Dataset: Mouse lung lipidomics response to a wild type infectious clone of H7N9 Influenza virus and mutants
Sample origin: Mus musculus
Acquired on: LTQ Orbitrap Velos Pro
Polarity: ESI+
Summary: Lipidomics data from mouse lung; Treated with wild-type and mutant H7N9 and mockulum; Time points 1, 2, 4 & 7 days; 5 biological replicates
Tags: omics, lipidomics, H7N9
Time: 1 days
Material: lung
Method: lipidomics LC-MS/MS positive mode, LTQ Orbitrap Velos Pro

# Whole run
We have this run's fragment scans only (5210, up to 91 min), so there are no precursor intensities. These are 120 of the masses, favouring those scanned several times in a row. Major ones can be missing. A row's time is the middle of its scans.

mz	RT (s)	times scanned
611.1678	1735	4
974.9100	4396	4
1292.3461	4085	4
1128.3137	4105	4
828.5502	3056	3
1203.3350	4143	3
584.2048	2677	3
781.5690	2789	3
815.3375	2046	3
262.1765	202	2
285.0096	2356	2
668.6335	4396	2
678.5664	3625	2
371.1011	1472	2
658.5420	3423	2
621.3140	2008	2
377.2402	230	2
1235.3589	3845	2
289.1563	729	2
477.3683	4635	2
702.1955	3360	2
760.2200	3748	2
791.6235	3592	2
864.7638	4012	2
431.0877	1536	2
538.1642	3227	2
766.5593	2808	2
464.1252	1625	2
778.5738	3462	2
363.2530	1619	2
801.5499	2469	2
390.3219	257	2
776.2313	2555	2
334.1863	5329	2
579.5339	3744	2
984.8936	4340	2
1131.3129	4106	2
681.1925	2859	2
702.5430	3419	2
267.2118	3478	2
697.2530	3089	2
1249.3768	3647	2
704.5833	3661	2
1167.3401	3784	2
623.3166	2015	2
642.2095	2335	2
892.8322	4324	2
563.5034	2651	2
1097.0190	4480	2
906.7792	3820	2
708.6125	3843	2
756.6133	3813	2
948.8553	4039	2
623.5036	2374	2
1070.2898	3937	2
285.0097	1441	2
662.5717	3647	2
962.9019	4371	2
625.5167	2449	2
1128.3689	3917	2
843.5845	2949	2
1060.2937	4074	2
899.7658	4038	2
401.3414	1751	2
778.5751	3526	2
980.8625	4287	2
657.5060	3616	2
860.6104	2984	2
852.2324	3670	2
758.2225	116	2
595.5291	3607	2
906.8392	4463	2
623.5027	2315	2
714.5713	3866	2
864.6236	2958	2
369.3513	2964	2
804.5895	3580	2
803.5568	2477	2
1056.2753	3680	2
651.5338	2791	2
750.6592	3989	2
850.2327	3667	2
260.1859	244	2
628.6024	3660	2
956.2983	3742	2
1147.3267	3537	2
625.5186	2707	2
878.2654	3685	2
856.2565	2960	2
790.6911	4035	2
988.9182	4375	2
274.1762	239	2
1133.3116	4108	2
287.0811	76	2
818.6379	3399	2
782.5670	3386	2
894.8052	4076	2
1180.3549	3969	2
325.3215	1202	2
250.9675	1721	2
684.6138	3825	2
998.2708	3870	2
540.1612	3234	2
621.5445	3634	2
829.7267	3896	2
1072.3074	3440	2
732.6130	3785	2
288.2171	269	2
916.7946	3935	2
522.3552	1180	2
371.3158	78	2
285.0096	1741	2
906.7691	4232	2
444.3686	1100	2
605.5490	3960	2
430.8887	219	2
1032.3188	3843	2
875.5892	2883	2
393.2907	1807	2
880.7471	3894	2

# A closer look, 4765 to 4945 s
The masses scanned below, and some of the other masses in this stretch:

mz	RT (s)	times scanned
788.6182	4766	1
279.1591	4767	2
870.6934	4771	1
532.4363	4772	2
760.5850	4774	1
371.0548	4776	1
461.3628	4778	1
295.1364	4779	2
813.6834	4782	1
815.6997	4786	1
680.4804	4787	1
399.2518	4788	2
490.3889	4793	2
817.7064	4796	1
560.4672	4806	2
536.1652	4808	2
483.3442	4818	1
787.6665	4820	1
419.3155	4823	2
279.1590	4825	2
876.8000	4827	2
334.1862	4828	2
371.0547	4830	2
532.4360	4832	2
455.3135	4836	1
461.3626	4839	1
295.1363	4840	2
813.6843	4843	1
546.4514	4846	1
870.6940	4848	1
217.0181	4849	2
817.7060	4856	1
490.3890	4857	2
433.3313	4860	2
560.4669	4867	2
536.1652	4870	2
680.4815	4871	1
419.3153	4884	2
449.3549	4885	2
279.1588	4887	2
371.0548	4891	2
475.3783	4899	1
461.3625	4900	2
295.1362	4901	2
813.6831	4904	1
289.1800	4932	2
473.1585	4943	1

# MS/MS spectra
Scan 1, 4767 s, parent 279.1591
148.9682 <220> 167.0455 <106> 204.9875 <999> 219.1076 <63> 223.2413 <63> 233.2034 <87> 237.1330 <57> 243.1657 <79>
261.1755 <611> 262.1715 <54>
Composition C16H23O4+; not identified further. This scan alone may not settle the call. Much of the strong signal is not assigned to this ion.

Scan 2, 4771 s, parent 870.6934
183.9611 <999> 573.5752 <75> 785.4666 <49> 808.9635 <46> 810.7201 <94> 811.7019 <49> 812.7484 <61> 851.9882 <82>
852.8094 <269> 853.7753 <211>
Best ion formula, uncertain: C50H97NO8P+. Much of the strong signal is not assigned to this ion.

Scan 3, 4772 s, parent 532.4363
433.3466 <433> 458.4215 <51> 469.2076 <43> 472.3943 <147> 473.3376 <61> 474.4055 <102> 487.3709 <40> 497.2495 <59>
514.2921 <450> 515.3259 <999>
Best ion formula, uncertain: C33H58NO4+.

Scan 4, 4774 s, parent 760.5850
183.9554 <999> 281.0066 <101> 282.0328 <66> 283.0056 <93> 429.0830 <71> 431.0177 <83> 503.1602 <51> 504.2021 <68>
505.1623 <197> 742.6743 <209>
A weak lead: PC 34:1, C42H83NO8P, [M]+. Confidence 0.70.

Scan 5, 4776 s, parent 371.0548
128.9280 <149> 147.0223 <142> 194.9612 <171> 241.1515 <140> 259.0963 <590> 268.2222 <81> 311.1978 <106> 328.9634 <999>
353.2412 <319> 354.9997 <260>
Reads as metal adduct ion. This scan alone may not settle the call. Confidence 0.69.

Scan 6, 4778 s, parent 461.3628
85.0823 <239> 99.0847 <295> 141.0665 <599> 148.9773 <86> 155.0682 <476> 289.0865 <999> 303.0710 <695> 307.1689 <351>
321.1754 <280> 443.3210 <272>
Composition C29H49O4+; not identified further. This scan alone may not settle the call. Much of the strong signal is not assigned to this ion.

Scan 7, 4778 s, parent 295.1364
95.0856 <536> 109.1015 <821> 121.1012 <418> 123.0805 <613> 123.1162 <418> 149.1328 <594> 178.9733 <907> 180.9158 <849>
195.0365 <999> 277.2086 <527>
Reads as siloxane background ion. This scan alone may not settle the call. Confidence 0.93.

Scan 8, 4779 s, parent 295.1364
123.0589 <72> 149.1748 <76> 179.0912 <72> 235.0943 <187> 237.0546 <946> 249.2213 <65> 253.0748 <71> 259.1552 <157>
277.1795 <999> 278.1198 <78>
Reads as siloxane background ion. This scan alone may not settle the call. Confidence 0.93.

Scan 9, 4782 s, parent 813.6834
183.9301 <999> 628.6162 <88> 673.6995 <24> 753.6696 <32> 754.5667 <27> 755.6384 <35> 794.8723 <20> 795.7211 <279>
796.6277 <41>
Best ion formula, uncertain: C47H94N2O6P+. This scan alone may not settle the call. Much of the strong signal is not assigned to this ion.

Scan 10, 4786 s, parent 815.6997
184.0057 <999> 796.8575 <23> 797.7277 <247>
Best ion formula, uncertain: C47H96N2O6P+.

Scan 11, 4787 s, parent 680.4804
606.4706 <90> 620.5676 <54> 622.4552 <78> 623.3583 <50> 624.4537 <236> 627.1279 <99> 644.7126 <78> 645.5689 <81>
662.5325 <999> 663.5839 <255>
Best ion formula, uncertain: C42H67NO4P+. This ion alone may not settle the call. Much of the strong signal is not assigned to this ion.

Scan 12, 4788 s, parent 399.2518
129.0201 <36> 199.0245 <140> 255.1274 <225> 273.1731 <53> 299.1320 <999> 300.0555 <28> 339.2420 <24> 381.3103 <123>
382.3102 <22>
Composition C18H40O7P+; not identified further. This scan alone may not settle the call. Much of the strong signal is not assigned to this ion.

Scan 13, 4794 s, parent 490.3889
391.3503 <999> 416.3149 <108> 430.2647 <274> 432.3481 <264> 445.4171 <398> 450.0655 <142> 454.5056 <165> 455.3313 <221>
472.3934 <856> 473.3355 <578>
Best ion formula, uncertain: C30H52NO4+. Much of the strong signal is not assigned to this ion.

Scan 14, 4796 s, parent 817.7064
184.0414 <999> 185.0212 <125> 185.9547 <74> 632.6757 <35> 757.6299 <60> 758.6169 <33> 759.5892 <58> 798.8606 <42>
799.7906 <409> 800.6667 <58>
Best ion formula, uncertain: C47H96N2O6P+. What was isolated is the M+2 isotope of that ion.

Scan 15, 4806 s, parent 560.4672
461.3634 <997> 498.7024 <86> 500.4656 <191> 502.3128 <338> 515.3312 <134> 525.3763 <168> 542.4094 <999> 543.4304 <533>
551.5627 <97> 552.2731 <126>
Best ion formula, uncertain: C35H62NO4+. This scan alone may not settle the call.

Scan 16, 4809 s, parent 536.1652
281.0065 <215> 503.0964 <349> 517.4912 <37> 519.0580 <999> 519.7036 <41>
Reads as siloxane background ion. This scan alone may not settle the call. Confidence 0.93.

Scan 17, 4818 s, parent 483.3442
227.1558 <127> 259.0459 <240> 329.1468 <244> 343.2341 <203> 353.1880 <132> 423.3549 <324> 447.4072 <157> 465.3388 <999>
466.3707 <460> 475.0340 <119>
Best ion formula, uncertain: C29H48NaO4+. This ion alone may not settle the call.

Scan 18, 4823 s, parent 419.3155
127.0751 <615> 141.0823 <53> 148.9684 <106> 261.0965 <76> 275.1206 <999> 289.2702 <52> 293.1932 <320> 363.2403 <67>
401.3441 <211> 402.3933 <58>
Best ion formula, uncertain: C26H43O4+. Much of the strong signal is not assigned to this ion.

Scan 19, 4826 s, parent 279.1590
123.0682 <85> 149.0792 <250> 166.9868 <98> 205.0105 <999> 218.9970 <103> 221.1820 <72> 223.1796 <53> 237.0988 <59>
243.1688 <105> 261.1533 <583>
Composition C16H23O4+; not identified further. This scan alone may not settle the call. Much of the strong signal is not assigned to this ion.

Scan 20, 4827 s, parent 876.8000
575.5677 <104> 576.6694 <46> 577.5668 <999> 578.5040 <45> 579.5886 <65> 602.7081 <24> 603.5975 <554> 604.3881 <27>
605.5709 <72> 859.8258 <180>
Best ion formula, uncertain: C55H106NO6+.

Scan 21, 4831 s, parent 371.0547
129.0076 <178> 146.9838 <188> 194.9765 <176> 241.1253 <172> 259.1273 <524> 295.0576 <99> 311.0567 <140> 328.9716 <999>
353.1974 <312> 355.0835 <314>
Reads as metal adduct ion. This scan alone may not settle the call. Confidence 0.76.

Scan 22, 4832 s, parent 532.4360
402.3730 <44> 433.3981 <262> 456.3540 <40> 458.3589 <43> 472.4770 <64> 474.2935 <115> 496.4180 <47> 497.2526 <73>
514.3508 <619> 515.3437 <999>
Best ion formula, uncertain: C33H58NO4+. This scan alone may not settle the call. Much of the strong signal is not assigned to this ion.

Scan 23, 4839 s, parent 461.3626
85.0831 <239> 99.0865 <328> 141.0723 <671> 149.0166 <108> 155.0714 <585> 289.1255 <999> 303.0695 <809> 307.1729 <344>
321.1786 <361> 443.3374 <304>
Best ion formula, uncertain: C29H49O4+. This scan alone may not settle the call. Much of the strong signal is not assigned to this ion.

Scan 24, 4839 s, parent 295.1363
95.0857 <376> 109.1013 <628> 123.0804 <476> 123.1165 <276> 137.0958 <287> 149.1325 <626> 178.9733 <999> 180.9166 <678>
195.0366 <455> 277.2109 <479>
By mass alone: 149.1325 C11H17+, 123.1165 C9H15+, 109.1013 C8H13+, 95.0857 C7H11+. Formula: undetermined. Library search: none.

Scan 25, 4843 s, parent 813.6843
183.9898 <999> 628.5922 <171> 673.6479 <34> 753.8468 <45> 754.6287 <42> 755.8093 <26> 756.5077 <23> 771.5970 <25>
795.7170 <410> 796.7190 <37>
Best ion formula, uncertain: C47H94N2O6P+. This scan alone may not settle the call. Much of the strong signal is not assigned to this ion.

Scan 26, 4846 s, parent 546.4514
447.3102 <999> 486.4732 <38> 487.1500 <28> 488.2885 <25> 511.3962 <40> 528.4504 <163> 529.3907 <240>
Best ion formula, uncertain: C34H60NO4+. This scan alone may not settle the call. Much of the strong signal is not assigned to this ion.

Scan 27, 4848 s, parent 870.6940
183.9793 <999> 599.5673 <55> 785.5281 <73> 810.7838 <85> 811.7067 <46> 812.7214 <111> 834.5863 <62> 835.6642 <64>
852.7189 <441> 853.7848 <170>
A weak lead: PC 42:2, C50H97NO8P, [M]+. Confidence 0.61.

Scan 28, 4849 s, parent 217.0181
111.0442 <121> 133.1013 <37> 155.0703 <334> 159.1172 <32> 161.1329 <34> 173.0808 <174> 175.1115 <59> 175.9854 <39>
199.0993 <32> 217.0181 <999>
By mass alone: 111.0442 C6H7O2+. Formula: undetermined. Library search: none.

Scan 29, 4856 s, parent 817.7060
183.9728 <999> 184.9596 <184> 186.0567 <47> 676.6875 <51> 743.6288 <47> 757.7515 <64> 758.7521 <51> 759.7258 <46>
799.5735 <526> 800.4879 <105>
Best ion formula, uncertain: C47H96N2O6P+. What was isolated is the M+2 isotope of that ion.

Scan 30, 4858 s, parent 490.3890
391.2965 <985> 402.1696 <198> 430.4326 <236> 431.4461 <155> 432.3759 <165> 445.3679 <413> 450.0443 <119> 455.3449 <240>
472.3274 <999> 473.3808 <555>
Best ion formula, uncertain: C30H52NO4+.

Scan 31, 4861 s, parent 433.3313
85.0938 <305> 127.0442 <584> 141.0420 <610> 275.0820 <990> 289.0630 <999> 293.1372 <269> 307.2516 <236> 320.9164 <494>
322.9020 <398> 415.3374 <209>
Best ion formula, uncertain: C27H45O4+. This ion alone may not settle the call. Much of the strong signal is not assigned to this ion.

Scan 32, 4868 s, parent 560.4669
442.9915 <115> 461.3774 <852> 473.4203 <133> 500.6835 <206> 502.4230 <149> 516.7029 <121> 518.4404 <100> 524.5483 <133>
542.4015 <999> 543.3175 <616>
Best ion formula, uncertain: C35H62NO4+. This scan alone may not settle the call.

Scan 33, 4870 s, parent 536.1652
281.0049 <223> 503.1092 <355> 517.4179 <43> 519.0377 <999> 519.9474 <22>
Reads as siloxane background ion. This scan alone may not settle the call. Confidence 0.93.

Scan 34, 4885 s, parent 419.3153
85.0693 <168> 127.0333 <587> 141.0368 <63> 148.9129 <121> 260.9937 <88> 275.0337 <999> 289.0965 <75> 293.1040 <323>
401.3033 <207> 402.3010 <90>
Composition C26H43O4+; not identified further. This scan alone may not settle the call. Much of the strong signal is not assigned to this ion.

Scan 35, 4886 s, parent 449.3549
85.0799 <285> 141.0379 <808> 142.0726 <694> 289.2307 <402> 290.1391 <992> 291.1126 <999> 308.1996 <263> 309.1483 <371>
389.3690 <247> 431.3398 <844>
Formula: undetermined. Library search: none.

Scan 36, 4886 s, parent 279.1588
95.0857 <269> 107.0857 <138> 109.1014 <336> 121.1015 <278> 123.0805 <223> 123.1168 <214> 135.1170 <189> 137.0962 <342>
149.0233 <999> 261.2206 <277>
Ion C16H23O4+, likely [M+H]+ of C16H22O4; structure open. Confidence 1.00. Class: Benzene and substituted derivatives.
Candidates for C16H22O4 [M+H]+, with the chance of each: Dibutyl phthalate, CCCCOC(=O)c1ccccc1C(=O)OCCCC, p=0.20; Diisobutyl phthalate, CC(C)COC(=O)c1ccccc1C(=O)OCC(C)C, p=0.07; MEHP, CCCCC(CC)COC(=O)c1ccccc1C(=O)O, p=0.07; Octyl hydrogen phthalate, CCCCCCCCOC(=O)c1ccccc1C(=O)O, p=0.05; Di-tert-butyl phthalate, CC(C)(C)OC(=O)c1ccccc1C(=O)OC(C)(C)C, p=0.03; none of these, p=0.58
Peak assignments: 149.0233 = C8H5O3+; 137.0962 = C9H13O+; 135.1170 = C10H15+; 123.1168 = C9H15+; 123.0805 = C8H11O+; 121.1015 = C9H13+; 109.1014 = C8H13+; 107.0857 = C8H11+; 95.0857 = C7H11+

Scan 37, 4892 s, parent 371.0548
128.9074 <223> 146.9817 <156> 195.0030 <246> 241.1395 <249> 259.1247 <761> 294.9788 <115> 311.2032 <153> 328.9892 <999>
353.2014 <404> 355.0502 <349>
Reads as metal adduct ion. This scan alone may not settle the call. Confidence 0.76.

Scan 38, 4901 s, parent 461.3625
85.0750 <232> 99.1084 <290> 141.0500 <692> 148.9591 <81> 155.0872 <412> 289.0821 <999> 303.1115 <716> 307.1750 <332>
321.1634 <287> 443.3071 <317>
Composition C29H49O4+; not identified further. This scan alone may not settle the call. Much of the strong signal is not assigned to this ion.

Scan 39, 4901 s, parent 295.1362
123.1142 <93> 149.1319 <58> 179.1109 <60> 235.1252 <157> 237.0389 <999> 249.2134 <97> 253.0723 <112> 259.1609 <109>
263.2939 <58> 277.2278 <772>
Neutral losses: HCl to 259.1609. By mass alone: 149.1319 C11H17+. Formula: undetermined. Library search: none.

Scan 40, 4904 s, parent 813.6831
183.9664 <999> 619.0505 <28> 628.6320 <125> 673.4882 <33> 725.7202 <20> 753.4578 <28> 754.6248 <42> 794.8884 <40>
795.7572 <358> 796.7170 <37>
Best ion formula, uncertain: C47H94N2O6P+. This scan alone may not settle the call.

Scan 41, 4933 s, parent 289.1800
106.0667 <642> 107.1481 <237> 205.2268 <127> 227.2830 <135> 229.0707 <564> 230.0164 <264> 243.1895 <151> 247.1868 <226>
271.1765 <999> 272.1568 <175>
Best ion formula, uncertain: C18H25O3+. This scan alone may not settle the call. Much of the strong signal is not assigned to this ion.

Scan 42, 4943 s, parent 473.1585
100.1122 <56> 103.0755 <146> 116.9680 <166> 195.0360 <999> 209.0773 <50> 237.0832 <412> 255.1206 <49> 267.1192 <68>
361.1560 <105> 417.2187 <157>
By mass alone: 103.0755 C5H11O2+, 100.1122 C6H14N+. Formula: undetermined. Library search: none.

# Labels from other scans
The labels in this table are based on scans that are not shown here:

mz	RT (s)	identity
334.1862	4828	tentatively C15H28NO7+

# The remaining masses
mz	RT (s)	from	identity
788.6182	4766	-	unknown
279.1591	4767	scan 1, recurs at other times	probably C16H23O4+ (the spectrum may be mixed) (perhaps background, or a peak's tail)
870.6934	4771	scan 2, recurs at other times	tentatively C50H97NO8P+ (the spectrum may be mixed) (perhaps background, or a peak's tail)
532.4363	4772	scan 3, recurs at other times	tentatively C33H58NO4+ (perhaps background, or a peak's tail)
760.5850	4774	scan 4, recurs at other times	tentatively PC 34:1, C42H83NO8P [M]+ (perhaps background, or a peak's tail)
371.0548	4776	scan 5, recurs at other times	probably a metal adduct ion (perhaps background, or a peak's tail)
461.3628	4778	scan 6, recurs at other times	probably C29H49O4+ (the spectrum may be mixed) (perhaps background, or a peak's tail)
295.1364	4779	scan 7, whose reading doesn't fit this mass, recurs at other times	unknown (perhaps background, or a peak's tail)
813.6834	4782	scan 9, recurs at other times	tentatively C47H94N2O6P+ (the spectrum may be mixed) (perhaps background, or a peak's tail)
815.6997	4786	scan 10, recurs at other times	tentatively C47H96N2O6P+ (perhaps background, or a peak's tail)
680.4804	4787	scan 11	tentatively C42H67NO4P+ (the spectrum may be mixed)
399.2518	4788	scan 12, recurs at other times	probably C18H40O7P+ (the spectrum may be mixed) (perhaps background, or a peak's tail)
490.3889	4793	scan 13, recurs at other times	tentatively C30H52NO4+ (the spectrum may be mixed) (perhaps background, or a peak's tail)
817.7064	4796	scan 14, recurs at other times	perhaps an isotope peak of C47H96N2O6P+ (perhaps background, or a peak's tail)
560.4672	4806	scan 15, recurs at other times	tentatively C35H62NO4+ (perhaps background, or a peak's tail)
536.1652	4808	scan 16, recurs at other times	probably a siloxane background ion (perhaps background, or a peak's tail)
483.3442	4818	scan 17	tentatively C29H48NaO4+
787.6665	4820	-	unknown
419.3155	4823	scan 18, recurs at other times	tentatively C26H43O4+ (the spectrum may be mixed) (perhaps background, or a peak's tail)
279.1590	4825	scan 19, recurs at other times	probably C16H23O4+ (the spectrum may be mixed) (perhaps background, or a peak's tail)
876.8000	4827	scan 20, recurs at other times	tentatively C55H106NO6+ (perhaps background, or a peak's tail)
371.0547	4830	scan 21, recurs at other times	probably a metal adduct ion (perhaps background, or a peak's tail)
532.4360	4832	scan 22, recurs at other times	tentatively C33H58NO4+ (the spectrum may be mixed) (perhaps background, or a peak's tail)
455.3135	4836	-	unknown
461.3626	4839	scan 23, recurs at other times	tentatively C29H49O4+ (the spectrum may be mixed) (perhaps background, or a peak's tail)
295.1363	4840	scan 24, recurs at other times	unknown (perhaps background, or a peak's tail)
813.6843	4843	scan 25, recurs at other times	tentatively C47H94N2O6P+ (the spectrum may be mixed) (perhaps background, or a peak's tail)
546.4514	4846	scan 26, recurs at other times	tentatively C34H60NO4+ (the spectrum may be mixed) (perhaps background, or a peak's tail)
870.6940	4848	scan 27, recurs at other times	tentatively PC 42:2, C50H97NO8P [M]+ (perhaps background, or a peak's tail)
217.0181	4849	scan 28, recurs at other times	unknown (perhaps background, or a peak's tail)
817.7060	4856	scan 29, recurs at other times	perhaps an isotope peak of C47H96N2O6P+ (perhaps background, or a peak's tail)
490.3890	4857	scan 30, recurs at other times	tentatively C30H52NO4+ (perhaps background, or a peak's tail)
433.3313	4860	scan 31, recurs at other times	tentatively C27H45O4+ (the spectrum may be mixed) (perhaps background, or a peak's tail)
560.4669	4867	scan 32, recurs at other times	tentatively C35H62NO4+ (perhaps background, or a peak's tail)
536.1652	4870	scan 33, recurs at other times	probably a siloxane background ion (perhaps background, or a peak's tail)
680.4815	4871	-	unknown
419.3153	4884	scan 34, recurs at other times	probably C26H43O4+ (the spectrum may be mixed) (perhaps background, or a peak's tail)
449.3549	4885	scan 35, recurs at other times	unknown (perhaps background, or a peak's tail)
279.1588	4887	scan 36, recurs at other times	probably C16H22O4 [M+H]+ (perhaps background, or a peak's tail)
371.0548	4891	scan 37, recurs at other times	probably a metal adduct ion (perhaps background, or a peak's tail)
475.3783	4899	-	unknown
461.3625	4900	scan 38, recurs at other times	probably C29H49O4+ (the spectrum may be mixed) (perhaps background, or a peak's tail)
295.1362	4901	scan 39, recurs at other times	unknown (perhaps background, or a peak's tail)
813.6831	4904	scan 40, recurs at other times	tentatively C47H94N2O6P+ (perhaps background, or a peak's tail)
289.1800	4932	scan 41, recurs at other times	tentatively C18H25O3+ (the spectrum may be mixed) (perhaps background, or a peak's tail)
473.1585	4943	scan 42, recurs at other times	unknown (perhaps background, or a peak's tail)